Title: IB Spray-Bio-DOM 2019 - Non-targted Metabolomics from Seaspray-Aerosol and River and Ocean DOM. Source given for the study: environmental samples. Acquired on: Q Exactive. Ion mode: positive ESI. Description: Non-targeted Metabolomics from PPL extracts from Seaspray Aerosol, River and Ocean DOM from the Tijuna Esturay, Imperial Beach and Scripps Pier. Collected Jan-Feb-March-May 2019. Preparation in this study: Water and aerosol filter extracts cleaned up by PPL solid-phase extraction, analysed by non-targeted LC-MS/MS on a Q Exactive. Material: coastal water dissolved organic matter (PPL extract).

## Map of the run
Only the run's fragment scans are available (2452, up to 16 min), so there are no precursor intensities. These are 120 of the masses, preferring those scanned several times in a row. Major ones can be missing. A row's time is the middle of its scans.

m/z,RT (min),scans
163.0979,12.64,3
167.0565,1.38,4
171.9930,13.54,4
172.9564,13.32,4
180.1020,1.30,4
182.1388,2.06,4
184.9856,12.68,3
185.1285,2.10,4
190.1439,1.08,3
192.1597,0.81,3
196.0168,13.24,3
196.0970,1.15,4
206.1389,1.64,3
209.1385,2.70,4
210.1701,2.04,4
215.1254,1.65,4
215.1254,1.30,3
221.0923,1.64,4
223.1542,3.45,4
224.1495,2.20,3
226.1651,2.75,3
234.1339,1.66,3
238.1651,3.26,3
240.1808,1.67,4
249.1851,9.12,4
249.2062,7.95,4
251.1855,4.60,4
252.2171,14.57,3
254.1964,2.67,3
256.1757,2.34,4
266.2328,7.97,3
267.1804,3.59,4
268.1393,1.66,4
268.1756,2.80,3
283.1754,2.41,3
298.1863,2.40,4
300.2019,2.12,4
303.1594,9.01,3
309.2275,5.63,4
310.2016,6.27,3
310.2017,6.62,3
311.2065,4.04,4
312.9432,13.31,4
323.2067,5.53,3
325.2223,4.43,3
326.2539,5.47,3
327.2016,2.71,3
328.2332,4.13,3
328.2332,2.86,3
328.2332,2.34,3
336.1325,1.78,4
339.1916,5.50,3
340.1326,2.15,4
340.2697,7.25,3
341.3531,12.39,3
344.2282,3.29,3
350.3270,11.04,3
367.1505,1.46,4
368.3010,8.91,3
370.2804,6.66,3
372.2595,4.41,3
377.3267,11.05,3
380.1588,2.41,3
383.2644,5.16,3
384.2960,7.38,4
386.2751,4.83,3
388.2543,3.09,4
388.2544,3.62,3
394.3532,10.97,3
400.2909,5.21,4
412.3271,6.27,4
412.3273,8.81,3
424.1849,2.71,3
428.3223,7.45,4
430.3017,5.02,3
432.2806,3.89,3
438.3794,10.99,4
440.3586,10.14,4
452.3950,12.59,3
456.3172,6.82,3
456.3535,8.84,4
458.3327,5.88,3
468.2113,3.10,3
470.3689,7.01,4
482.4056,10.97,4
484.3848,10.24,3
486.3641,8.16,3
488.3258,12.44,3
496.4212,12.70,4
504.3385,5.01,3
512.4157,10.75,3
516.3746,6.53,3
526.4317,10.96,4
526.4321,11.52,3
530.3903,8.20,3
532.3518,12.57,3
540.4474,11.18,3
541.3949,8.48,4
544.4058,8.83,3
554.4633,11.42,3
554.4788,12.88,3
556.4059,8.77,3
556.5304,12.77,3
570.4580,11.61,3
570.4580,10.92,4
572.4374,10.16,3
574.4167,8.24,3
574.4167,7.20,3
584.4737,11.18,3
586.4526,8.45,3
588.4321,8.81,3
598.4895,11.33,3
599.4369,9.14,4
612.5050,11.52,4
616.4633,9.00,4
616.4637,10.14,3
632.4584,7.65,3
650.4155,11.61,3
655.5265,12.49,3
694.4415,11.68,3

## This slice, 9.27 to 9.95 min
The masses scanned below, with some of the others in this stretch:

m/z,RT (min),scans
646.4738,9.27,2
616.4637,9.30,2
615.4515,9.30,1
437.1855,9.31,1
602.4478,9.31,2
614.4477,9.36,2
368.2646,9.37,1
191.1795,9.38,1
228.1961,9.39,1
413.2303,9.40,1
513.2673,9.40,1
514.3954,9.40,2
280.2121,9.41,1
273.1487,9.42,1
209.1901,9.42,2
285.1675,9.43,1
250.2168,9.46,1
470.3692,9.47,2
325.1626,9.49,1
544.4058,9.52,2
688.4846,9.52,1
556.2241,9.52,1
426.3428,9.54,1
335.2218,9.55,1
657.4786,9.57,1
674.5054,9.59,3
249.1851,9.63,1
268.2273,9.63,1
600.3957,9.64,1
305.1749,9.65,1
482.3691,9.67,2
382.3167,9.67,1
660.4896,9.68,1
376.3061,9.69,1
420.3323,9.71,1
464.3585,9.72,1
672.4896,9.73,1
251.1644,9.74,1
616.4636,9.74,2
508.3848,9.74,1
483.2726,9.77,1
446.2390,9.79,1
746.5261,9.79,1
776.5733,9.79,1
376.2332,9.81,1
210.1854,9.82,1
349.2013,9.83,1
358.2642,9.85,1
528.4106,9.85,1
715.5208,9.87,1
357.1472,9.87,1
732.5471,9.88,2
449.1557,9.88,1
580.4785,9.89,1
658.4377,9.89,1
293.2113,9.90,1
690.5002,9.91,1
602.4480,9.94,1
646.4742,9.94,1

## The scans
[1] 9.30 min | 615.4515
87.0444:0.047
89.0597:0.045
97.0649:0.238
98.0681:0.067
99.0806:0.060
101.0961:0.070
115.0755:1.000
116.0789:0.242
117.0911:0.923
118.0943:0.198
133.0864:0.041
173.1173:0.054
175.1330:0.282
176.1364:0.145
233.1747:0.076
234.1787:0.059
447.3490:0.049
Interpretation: Ion C30H64NO11+, likely [M+NH4]+ of C30H60O11; structure open. Class: Organooxygen compounds. The selected precursor is its M+1 isotope peak.

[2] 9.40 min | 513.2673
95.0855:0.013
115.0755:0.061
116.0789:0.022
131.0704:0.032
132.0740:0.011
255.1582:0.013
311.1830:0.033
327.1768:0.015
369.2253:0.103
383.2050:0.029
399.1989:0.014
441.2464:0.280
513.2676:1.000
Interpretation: Best ion formula, uncertain: C24H42NaO10+. This ion alone may not settle the call.
Peak assignments:
- 95.0855 = C7H11+
- 115.0755 = C6H11O2+
- 131.0704 = C6H11O3+
- 311.1830 = C15H28NaO5+
- 369.2253 = C18H34NaO6+
- 383.2050 = C18H32NaO7+
- 399.1989 = C18H32NaO8+
- 441.2464 = C21H38NaO8+ (loss of C3H4O2)
- 513.2676 = C24H42NaO10+ (precursor)

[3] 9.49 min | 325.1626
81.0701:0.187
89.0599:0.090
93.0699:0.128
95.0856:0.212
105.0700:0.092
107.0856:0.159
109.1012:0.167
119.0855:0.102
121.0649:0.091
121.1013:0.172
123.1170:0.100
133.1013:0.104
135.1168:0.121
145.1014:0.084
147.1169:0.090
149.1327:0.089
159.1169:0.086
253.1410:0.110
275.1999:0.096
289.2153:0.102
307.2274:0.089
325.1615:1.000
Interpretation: Best ion formula, uncertain: C15H26NaO6+. This ion alone may not settle the call.
Peak assignments:
- 81.0701 = C6H9+
- 89.0599 = C4H9O2+
- 93.0699 = C7H9+
- 95.0856 = C7H11+
- 105.0700 = C8H9+
- 107.0856 = C8H11+
- 109.1012 = C8H13+
- 119.0855 = C9H11+
- 121.0649 = C8H9O+
- 121.1013 = C9H13+
- 123.1170 = C9H15+
- 135.1168 = C10H15+
- 145.1014 = C11H13+
- 147.1169 = C11H15+
- 149.1327 = C11H17+
- 159.1169 = C12H15+
- 253.1410 = C12H22NaO4+ (loss of C3H4O2)
- 325.1615 = C15H26NaO6+ (precursor)

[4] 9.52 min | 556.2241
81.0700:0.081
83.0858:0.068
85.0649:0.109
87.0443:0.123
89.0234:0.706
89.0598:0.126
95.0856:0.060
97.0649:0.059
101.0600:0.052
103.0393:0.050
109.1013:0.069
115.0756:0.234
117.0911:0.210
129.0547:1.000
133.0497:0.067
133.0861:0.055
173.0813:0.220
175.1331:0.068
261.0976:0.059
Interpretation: Best ion formula, uncertain: C22H38NO15+.
Peak assignments:
- 81.0700 = C6H9+
- 83.0858 = C6H11+
- 85.0649 = C5H9O+
- 87.0443 = C4H7O2+
- 89.0234 = C3H5O3+
- 89.0598 = C4H9O2+
- 95.0856 = C7H11+
- 97.0649 = C6H9O+
- 101.0600 = C5H9O2+
- 103.0393 = C4H7O3+
- 109.1013 = C8H13+
- 115.0756 = C6H11O2+
- 117.0911 = C6H13O2+
- 129.0547 = C6H9O3+
- 133.0497 = C5H9O4+
- 173.0813 = C8H13O4+
- 175.1331 = C9H19O3+
- 261.0976 = C11H17O7+

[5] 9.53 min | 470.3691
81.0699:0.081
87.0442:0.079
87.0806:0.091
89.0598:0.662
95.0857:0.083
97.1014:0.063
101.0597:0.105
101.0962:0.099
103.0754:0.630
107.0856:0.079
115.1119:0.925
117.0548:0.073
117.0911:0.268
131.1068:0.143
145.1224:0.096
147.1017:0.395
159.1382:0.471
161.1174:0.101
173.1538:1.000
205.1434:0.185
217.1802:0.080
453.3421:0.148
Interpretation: Ion C23H52NO8+, likely [M+NH4]+ of C23H48O8; structure open. Class: Organooxygen compounds.
Peak assignments:
- 81.0699 = C6H9+
- 87.0442 = C4H7O2+
- 87.0806 = C5H11O+
- 89.0598 = C4H9O2+
- 95.0857 = C7H11+
- 97.1014 = C7H13+
- 101.0597 = C5H9O2+
- 101.0962 = C6H13O+
- 103.0754 = C5H11O2+
- 107.0856 = C8H11+
- 115.1119 = C7H15O+
- 117.0548 = C5H9O3+
- 117.0911 = C6H13O2+
- 131.1068 = C7H15O2+
- 145.1224 = C8H17O2+
- 147.1017 = C7H15O3+
- 159.1382 = C9H19O2+
- 161.1174 = C8H17O3+
- 173.1538 = C10H21O2+
- 205.1434 = C10H21O4+
- 217.1802 = C12H25O3+
- 453.3421 = C23H49O8+ (loss of NH3)

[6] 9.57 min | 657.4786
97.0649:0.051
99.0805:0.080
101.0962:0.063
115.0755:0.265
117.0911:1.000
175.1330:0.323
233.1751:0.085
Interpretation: Likely PPG (11), CC(O)COC(C)COC(C)COC(C)COC(C)COC(C)COC(C)COC(C)COC(C)COC(C)COC(C)CO (C33H68O12, [M+H]+). Class: Organooxygen compounds.
Peak assignments:
- 97.0649 = C6H9O+
- 99.0805 = C6H11O+
- 101.0962 = C6H13O+
- 115.0755 = C6H11O2+
- 117.0911 = C6H13O2+
- 175.1330 = C9H19O3+
- 233.1751 = C12H25O4+
Structure candidates for C33H68O12 [M+H]+, most likely first:
- PPG (11), CC(O)COC(C)COC(C)COC(C)COC(C)COC(C)COC(C)COC(C)COC(C)COC(C)COC(C)CO: 89%
- other: 11%

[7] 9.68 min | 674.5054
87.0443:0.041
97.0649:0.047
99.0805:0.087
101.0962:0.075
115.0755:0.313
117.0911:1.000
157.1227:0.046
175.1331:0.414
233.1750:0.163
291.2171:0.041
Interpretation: Comes out with scan 6, and together they fit one molecule, C33H68O12, as [M+H]+ there and [M+NH4]+ here. Likely PPG (11), CC(O)COC(C)COC(C)COC(C)COC(C)COC(C)COC(C)COC(C)COC(C)COC(C)COC(C)CO (C33H68O12, [M+NH4]+). Class: Organooxygen compounds.
Peak assignments:
- 87.0443 = C4H7O2+
- 97.0649 = C6H9O+
- 99.0805 = C6H11O+
- 101.0962 = C6H13O+
- 115.0755 = C6H11O2+
- 117.0911 = C6H13O2+
- 157.1227 = C9H17O2+
- 175.1331 = C9H19O3+
- 233.1750 = C12H25O4+
- 291.2171 = C15H31O5+
Structure candidates for C33H68O12 [M+NH4]+, most likely first:
- PPG (11), CC(O)COC(C)COC(C)COC(C)COC(C)COC(C)COC(C)COC(C)COC(C)COC(C)COC(C)CO: 71%
- other: 29%

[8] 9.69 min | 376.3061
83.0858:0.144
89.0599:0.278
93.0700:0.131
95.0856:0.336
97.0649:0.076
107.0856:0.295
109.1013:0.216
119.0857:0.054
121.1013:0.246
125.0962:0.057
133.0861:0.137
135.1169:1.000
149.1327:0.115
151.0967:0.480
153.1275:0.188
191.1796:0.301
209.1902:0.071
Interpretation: Ion C20H42NO5+, likely [M+NH4]+ of C20H38O5; structure open.
Peak assignments:
- 83.0858 = C6H11+
- 93.0700 = C7H9+
- 95.0856 = C7H11+
- 97.0649 = C6H9O+
- 107.0856 = C8H11+
- 109.1013 = C8H13+
- 119.0857 = C9H11+
- 121.1013 = C9H13+
- 125.0962 = C8H13O+
- 135.1169 = C10H15+
- 149.1327 = C11H17+
- 151.0967 = C6H15O4+
- 153.1275 = C10H17O+
- 191.1796 = C14H23+

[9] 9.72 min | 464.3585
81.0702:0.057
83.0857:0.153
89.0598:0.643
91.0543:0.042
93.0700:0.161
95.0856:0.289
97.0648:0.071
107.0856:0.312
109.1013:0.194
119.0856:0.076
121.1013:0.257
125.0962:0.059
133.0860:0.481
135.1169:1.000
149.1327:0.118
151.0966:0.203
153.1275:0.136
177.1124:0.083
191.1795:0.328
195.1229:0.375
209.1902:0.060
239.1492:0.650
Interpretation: Best ion formula, uncertain: C24H50NO7+. A better scan would help confirm this.
Peak assignments:
- 81.0702 = C6H9+
- 83.0857 = C6H11+
- 91.0543 = C7H7+
- 93.0700 = C7H9+
- 95.0856 = C7H11+
- 97.0648 = C6H9O+
- 107.0856 = C8H11+
- 109.1013 = C8H13+
- 119.0856 = C9H11+
- 121.1013 = C9H13+
- 125.0962 = C8H13O+
- 135.1169 = C10H15+
- 149.1327 = C11H17+
- 151.0966 = C6H15O4+
- 153.1275 = C10H17O+
- 191.1795 = C14H23+
- 195.1229 = C8H19O5+
- 209.1902 = C14H25O+
- 239.1492 = C10H23O6+

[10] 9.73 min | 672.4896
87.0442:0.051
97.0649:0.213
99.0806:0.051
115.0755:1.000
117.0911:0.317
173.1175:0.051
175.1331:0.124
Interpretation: Ion C33H70NO12+, likely [M+NH4]+ of C33H66O12; structure open.
Peak assignments:
- 87.0442 = C4H7O2+
- 97.0649 = C6H9O+
- 99.0806 = C6H11O+
- 115.0755 = C6H11O2+
- 117.0911 = C6H13O2+
- 173.1175 = C9H17O3+
- 175.1331 = C9H19O3+
Structure candidates for C33H66O12 [M+NH4]+, most likely first:
- CC(O)COC(C)COC(C)COC(C)COC(C)COC(C)COC(C)COC(C)COC(C)COC(C)COCC1CO1 (in silico): 13%
- other: 87%

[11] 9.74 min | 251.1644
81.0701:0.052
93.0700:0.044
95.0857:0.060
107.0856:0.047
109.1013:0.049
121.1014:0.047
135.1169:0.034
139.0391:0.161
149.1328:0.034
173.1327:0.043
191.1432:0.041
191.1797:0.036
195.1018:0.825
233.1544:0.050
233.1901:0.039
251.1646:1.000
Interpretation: Ion C15H23O3+, likely [M+H]+ of C15H22O3; structure open. A better scan would help confirm this.
Peak assignments:
- 81.0701 = C6H9+
- 93.0700 = C7H9+
- 95.0857 = C7H11+
- 107.0856 = C8H11+
- 109.1013 = C8H13+
- 121.1014 = C9H13+
- 135.1169 = C10H15+
- 139.0391 = C7H7O3+
- 149.1328 = C11H17+
- 173.1327 = C13H17+ (loss of C2H6O3)
- 191.1432 = C13H19O+ (loss of C2H4O2)
- 195.1018 = C11H15O3+ (loss of C4H8)
- 233.1544 = C15H21O2+ (loss of H2O)
- 251.1646 = C15H23O3+ (precursor)

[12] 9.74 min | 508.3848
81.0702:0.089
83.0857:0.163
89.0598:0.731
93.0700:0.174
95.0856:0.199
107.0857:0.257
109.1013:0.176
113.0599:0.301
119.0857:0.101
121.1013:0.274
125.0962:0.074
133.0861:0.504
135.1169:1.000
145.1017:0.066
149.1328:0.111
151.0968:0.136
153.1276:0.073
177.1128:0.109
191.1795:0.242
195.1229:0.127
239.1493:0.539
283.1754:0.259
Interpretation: Ion C26H54NO8+, likely [M+NH4]+ of C26H50O8; structure open.
Peak assignments:
- 81.0702 = C6H9+
- 83.0857 = C6H11+
- 89.0598 = C4H9O2+
- 93.0700 = C7H9+
- 95.0856 = C7H11+
- 107.0857 = C8H11+
- 109.1013 = C8H13+
- 113.0599 = C6H9O2+
- 119.0857 = C9H11+
- 121.1013 = C9H13+
- 125.0962 = C8H13O+
- 135.1169 = C10H15+
- 145.1017 = C11H13+
- 149.1328 = C11H17+
- 151.0968 = C6H15O4+
- 153.1276 = C10H17O+
- 177.1128 = C8H17O4+
- 191.1795 = C14H23+
- 195.1229 = C8H19O5+
- 239.1493 = C10H23O6+
- 283.1754 = C12H27O7+

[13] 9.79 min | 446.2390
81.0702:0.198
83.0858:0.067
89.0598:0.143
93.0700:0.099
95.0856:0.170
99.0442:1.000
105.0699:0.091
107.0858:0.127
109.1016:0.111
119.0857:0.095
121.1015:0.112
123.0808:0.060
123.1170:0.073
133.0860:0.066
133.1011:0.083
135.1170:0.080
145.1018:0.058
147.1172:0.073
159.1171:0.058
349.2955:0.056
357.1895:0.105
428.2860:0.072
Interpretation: Ion C21H36NO9+, likely [M+NH4]+ of C21H32O9; structure open.
Peak assignments:
- 81.0702 = C6H9+
- 83.0858 = C6H11+
- 89.0598 = C4H9O2+
- 93.0700 = C7H9+
- 95.0856 = C7H11+
- 99.0442 = C5H7O2+
- 105.0699 = C8H9+
- 107.0858 = C8H11+
- 109.1016 = C8H13+
- 119.0857 = C9H11+
- 121.1015 = C9H13+
- 123.0808 = C8H11O+
- 123.1170 = C9H15+
- 135.1170 = C10H15+
- 145.1018 = C11H13+
- 147.1172 = C11H15+
- 159.1171 = C12H15+

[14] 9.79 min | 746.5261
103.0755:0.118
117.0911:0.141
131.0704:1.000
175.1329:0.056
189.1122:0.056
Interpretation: Ion C36H76NO14+, likely [M+NH4]+ of C36H72O14; structure open.
Peak assignments:
- 103.0755 = C5H11O2+
- 117.0911 = C6H13O2+
- 131.0704 = C6H11O3+
- 175.1329 = C9H19O3+
- 189.1122 = C9H17O4+
Structure candidates for C36H72O14 [M+NH4]+, most likely first:
- CC(O)COC(C)COC(C)COC(C)COC(C)COC(C)COC(C)COC(C)COC(C)COC(C)COC(C)COC(C)C(=O)O (in silico): 10%
- CC(O)COC(C)COC(C)COC(C)COC(C)COC(C)COC(C)COC(C)COC(C)COC(C)COC(C)COCCC(=O)O: 5%
- other: 85%

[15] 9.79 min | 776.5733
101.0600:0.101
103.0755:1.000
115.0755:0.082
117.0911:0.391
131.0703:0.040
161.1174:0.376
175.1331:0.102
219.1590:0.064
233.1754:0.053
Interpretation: Ion C38H82NO14+, likely [M+NH4]+ of C38H78O14; structure open.
Peak assignments:
- 101.0600 = C5H9O2+
- 103.0755 = C5H11O2+
- 115.0755 = C6H11O2+
- 117.0911 = C6H13O2+
- 131.0703 = C6H11O3+
- 161.1174 = C8H17O3+
- 175.1331 = C9H19O3+
- 219.1590 = C11H23O4+
- 233.1754 = C12H25O4+
Structure candidates for C38H78O14 [M+NH4]+, most likely first:
- CC(O)COC(C)COC(C)COC(C)COC(C)COC(C)COC(C)COC(C)COC(C)COC(C)COC(C)COC(C)COCCO (in silico): 6%
- CCOCC(O)COC(C)COC(C)COC(C)COC(C)COC(C)COC(C)COC(C)COC(C)COC(C)COC(C)COC(C)CO: 6%
- CC(CO)OCC(C)OCC(C)OCC(C)OCC(C)OCC(C)OCC(C)OCC(C)OCC(C)OCC(C)OCC(C)OCC(C)OCCO (in silico): 5%
- other: 83%

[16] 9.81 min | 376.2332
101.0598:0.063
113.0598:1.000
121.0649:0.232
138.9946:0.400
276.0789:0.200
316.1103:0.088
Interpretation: Best ion formula, uncertain: C18H34NO7+. This ion alone may not settle the call.
Peak assignments:
- 101.0598 = C5H9O2+
- 113.0598 = C6H9O2+
- 121.0649 = C8H9O+

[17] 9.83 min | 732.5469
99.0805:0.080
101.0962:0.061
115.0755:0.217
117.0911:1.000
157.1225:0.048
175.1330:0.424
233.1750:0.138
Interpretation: Likely PPG (12), CC(O)COC(C)COC(C)COC(C)COC(C)COC(C)COC(C)COC(C)COC(C)COC(C)COC(C)COC(C)CO (C36H74O13, [M+NH4]+). Class: Organooxygen compounds.
Peak assignments:
- 99.0805 = C6H11O+
- 101.0962 = C6H13O+
- 115.0755 = C6H11O2+
- 117.0911 = C6H13O2+
- 157.1225 = C9H17O2+
- 175.1330 = C9H19O3+
- 233.1750 = C12H25O4+
Structure candidates for C36H74O13 [M+NH4]+, most likely first:
- PPG (12), CC(O)COC(C)COC(C)COC(C)COC(C)COC(C)COC(C)COC(C)COC(C)COC(C)COC(C)COC(C)CO: 89%
- other: 11%

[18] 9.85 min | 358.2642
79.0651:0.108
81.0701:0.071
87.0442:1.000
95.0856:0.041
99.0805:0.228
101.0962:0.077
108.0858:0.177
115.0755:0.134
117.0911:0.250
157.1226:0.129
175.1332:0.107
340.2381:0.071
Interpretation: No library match. Formula: undetermined. By mass alone: 157.1226 C9H17O2+, 117.0911 C6H13O2+, 115.0755 C6H11O2+, 101.0962 C6H13O+, 99.0805 C6H11O+, 87.0442 C4H7O2+, 81.0701 C6H9+.

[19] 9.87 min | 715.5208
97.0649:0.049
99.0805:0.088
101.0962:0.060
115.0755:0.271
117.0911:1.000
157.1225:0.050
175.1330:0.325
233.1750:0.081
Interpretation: Elutes with scan 17, and together they fit one molecule, C36H74O13, as [M+NH4]+ there and [M+H]+ here. [M+H]+ of C36H74O13; best candidate, uncertain: PPG (12), CC(O)COC(C)COC(C)COC(C)COC(C)COC(C)COC(C)COC(C)COC(C)COC(C)COC(C)COC(C)CO. Class: Organooxygen compounds.
Peak assignments:
- 97.0649 = C6H9O+
- 99.0805 = C6H11O+
- 101.0962 = C6H13O+
- 115.0755 = C6H11O2+
- 117.0911 = C6H13O2+
- 157.1225 = C9H17O2+
- 175.1330 = C9H19O3+
- 233.1750 = C12H25O4+
Structure candidates for C36H74O13 [M+H]+, most likely first:
- PPG (12), CC(O)COC(C)COC(C)COC(C)COC(C)COC(C)COC(C)COC(C)COC(C)COC(C)COC(C)COC(C)CO: 69%
- other: 31%

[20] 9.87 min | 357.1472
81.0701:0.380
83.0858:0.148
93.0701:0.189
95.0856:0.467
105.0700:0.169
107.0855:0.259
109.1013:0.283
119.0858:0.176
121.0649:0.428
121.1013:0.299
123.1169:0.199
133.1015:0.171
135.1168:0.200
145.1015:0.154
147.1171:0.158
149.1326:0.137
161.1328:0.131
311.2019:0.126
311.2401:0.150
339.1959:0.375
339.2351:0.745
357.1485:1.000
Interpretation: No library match. Formula: undetermined. By mass alone: 161.1328 C12H17+, 149.1326 C11H17+, 147.1171 C11H15+, 145.1015 C11H13+, 135.1168 C10H15+, 123.1169 C9H15+, 121.1013 C9H13+, 121.0649 C8H9O+, 119.0858 C9H11+, 109.1013 C8H13+, 107.0855 C8H11+, 105.0700 C8H9+, 95.0856 C7H11+, 93.0701 C7H9+, 83.0858 C6H11+, 81.0701 C6H9+.

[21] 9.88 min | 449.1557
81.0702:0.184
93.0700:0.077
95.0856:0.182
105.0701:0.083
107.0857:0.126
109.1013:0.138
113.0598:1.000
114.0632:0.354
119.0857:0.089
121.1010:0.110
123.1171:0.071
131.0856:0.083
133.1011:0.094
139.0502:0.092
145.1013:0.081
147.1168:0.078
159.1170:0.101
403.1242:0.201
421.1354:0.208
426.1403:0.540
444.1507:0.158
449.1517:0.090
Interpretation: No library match. Formula: undetermined. By mass alone: 159.1170 C12H15+, 147.1168 C11H15+, 145.1013 C11H13+, 139.0502 C6H7N2O2+, 131.0856 C10H11+, 123.1171 C9H15+, 121.1010 C9H13+, 119.0857 C9H11+, 113.0598 C6H9O2+, 109.1013 C8H13+, 107.0857 C8H11+, 105.0701 C8H9+, 95.0856 C7H11+, 93.0700 C7H9+, 81.0702 C6H9+.

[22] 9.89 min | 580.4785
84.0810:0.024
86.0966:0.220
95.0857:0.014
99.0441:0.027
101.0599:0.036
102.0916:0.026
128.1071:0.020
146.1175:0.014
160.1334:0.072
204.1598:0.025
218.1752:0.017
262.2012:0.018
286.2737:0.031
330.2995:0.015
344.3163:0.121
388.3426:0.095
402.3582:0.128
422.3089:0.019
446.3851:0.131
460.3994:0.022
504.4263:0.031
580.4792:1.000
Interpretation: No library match. Candidate ion formulas, none certain: C31H66NO8+ 0.82. If C31H66NO8+: assigned ions: 504.4263 C28H58NO6+, 460.3994 C26H54NO5+, 446.3851 C25H52NO5+, 402.3582 C23H48NO4+, 388.3426 C22H46NO4+, 344.3163 C20H42NO3+, 286.2737 C17H36NO2+, 262.2012 C13H28NO4+, 218.1752 C11H24NO3+, 204.1598 C10H22NO3+, 160.1334 C8H18NO2+, 101.0599 C5H9O2+, 99.0441 C5H7O2+, 95.0857 C7H11+.

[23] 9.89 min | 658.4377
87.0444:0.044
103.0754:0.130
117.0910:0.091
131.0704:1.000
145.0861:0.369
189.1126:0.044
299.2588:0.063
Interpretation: Ion C31H64NO13+, likely [M+NH4]+ of C31H60O13; structure open. Class: Carboxylic acids and derivatives.
Peak assignments:
- 87.0444 = C4H7O2+
- 103.0754 = C5H11O2+
- 117.0910 = C6H13O2+
- 131.0704 = C6H11O3+
- 145.0861 = C7H13O3+
- 189.1126 = C9H17O4+
- 299.2588 = C18H35O3+

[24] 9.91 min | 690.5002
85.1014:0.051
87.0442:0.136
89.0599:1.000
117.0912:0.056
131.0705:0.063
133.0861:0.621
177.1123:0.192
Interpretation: [M+NH4]+ of C33H68O13; best candidate, uncertain: CCCCCCCCCOCCOCCOCCOCCOCCOCCOCCOCCOCCOCCOCCOCCO. Class: Organooxygen compounds.
Peak assignments:
- 85.1014 = C6H13+
- 87.0442 = C4H7O2+
- 89.0599 = C4H9O2+
- 117.0912 = C6H13O2+
- 131.0705 = C6H11O3+
- 177.1123 = C8H17O4+
Structure candidates for C33H68O13 [M+NH4]+, most likely first:
- CCCCCCCCCOCCOCCOCCOCCOCCOCCOCCOCCOCCOCCOCCOCCO: 51%
- other: 49%

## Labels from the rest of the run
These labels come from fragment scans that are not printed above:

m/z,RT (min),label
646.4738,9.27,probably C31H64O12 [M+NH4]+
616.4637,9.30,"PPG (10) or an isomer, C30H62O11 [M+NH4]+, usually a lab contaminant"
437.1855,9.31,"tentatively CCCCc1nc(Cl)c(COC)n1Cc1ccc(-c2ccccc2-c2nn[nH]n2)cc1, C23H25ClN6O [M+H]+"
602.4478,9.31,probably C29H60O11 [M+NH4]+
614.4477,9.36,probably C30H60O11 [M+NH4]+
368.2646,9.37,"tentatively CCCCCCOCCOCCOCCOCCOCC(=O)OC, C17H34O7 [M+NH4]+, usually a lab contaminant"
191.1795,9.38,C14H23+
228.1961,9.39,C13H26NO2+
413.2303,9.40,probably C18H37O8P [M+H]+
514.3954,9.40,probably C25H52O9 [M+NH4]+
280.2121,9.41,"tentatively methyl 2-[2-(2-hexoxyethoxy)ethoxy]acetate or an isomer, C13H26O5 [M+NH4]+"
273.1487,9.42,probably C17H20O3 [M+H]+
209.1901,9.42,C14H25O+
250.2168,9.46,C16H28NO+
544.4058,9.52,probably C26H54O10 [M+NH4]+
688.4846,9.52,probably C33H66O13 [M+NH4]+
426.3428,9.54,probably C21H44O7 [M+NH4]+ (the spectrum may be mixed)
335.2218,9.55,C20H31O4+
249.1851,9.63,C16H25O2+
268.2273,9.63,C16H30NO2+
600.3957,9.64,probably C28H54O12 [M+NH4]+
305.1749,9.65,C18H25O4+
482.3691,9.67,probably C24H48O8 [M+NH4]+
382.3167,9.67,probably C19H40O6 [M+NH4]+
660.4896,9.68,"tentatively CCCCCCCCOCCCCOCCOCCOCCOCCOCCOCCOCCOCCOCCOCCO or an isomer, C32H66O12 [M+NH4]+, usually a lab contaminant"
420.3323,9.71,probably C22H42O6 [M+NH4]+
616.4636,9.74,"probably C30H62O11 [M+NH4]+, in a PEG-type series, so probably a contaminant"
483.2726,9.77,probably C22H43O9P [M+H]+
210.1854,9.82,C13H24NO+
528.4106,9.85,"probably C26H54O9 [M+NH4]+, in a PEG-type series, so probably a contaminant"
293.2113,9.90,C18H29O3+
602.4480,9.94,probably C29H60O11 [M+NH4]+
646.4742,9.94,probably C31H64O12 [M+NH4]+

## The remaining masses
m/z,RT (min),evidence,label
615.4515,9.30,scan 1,perhaps an isotope peak of C30H64NO11+
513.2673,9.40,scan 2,tentatively C24H42NaO10+
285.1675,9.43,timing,probably [M+Na]+ of the molecule that gives 280.2121 (tentatively methyl 2-[2-(2-hexoxyethoxy)ethoxy]acetate or an isomer)
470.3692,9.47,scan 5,probably C23H48O8 [M+NH4]+
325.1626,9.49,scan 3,tentatively C15H26NaO6+
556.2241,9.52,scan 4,tentatively C22H38NO15+
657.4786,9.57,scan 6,"likely PPG (11), C33H68O12 [M+H]+, usually a lab contaminant"
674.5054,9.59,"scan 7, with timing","probably [M+NH4]+ of the molecule that gives 657.4786 (likely PPG (11)), usually a lab contaminant"
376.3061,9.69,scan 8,probably C20H38O5 [M+NH4]+
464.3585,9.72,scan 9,tentatively C24H50NO7+
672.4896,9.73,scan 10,probably C33H66O12 [M+NH4]+
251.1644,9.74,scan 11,probably C15H22O3 [M+H]+
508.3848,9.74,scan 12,probably C26H50O8 [M+NH4]+
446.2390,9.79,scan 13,probably C21H32O9 [M+NH4]+
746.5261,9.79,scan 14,probably C36H72O14 [M+NH4]+
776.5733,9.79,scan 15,probably C38H78O14 [M+NH4]+
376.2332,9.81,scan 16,tentatively C18H34NO7+
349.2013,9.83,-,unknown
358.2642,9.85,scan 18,unknown
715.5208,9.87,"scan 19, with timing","probably [M+H]+ of the molecule that gives 732.5471 (likely PPG (12)), usually a lab contaminant"
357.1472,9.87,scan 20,unknown
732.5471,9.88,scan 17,"likely PPG (12), C36H74O13 [M+NH4]+, usually a lab contaminant"
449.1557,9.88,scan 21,unknown
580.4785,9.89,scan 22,unknown
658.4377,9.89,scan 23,probably C31H60O13 [M+NH4]+
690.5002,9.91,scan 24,"tentatively CCCCCCCCCOCCOCCOCCOCCOCCOCCOCCOCCOCCOCCOCCOCCO, C33H68O13 [M+NH4]+, usually a lab contaminant"

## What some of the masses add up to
- At 9.41 min, 2 masses probably come from one molecule, tentatively methyl 2-[2-(2-hexoxyethoxy)ethoxy]acetate or an isomer (C13H26O5): 280.2121 [M+NH4]+ and 285.1675 [M+Na]+.
- At 9.57 min, 2 masses probably come from one molecule, likely PPG (11) (C33H68O12), usually a lab contaminant: 657.4786 [M+H]+ and 674.5054 [M+NH4]+.
- At 9.88 min, 2 masses probably come from one molecule, likely PPG (12) (C36H74O13), usually a lab contaminant: 732.5471 [M+NH4]+ and 715.5208 [M+H]+.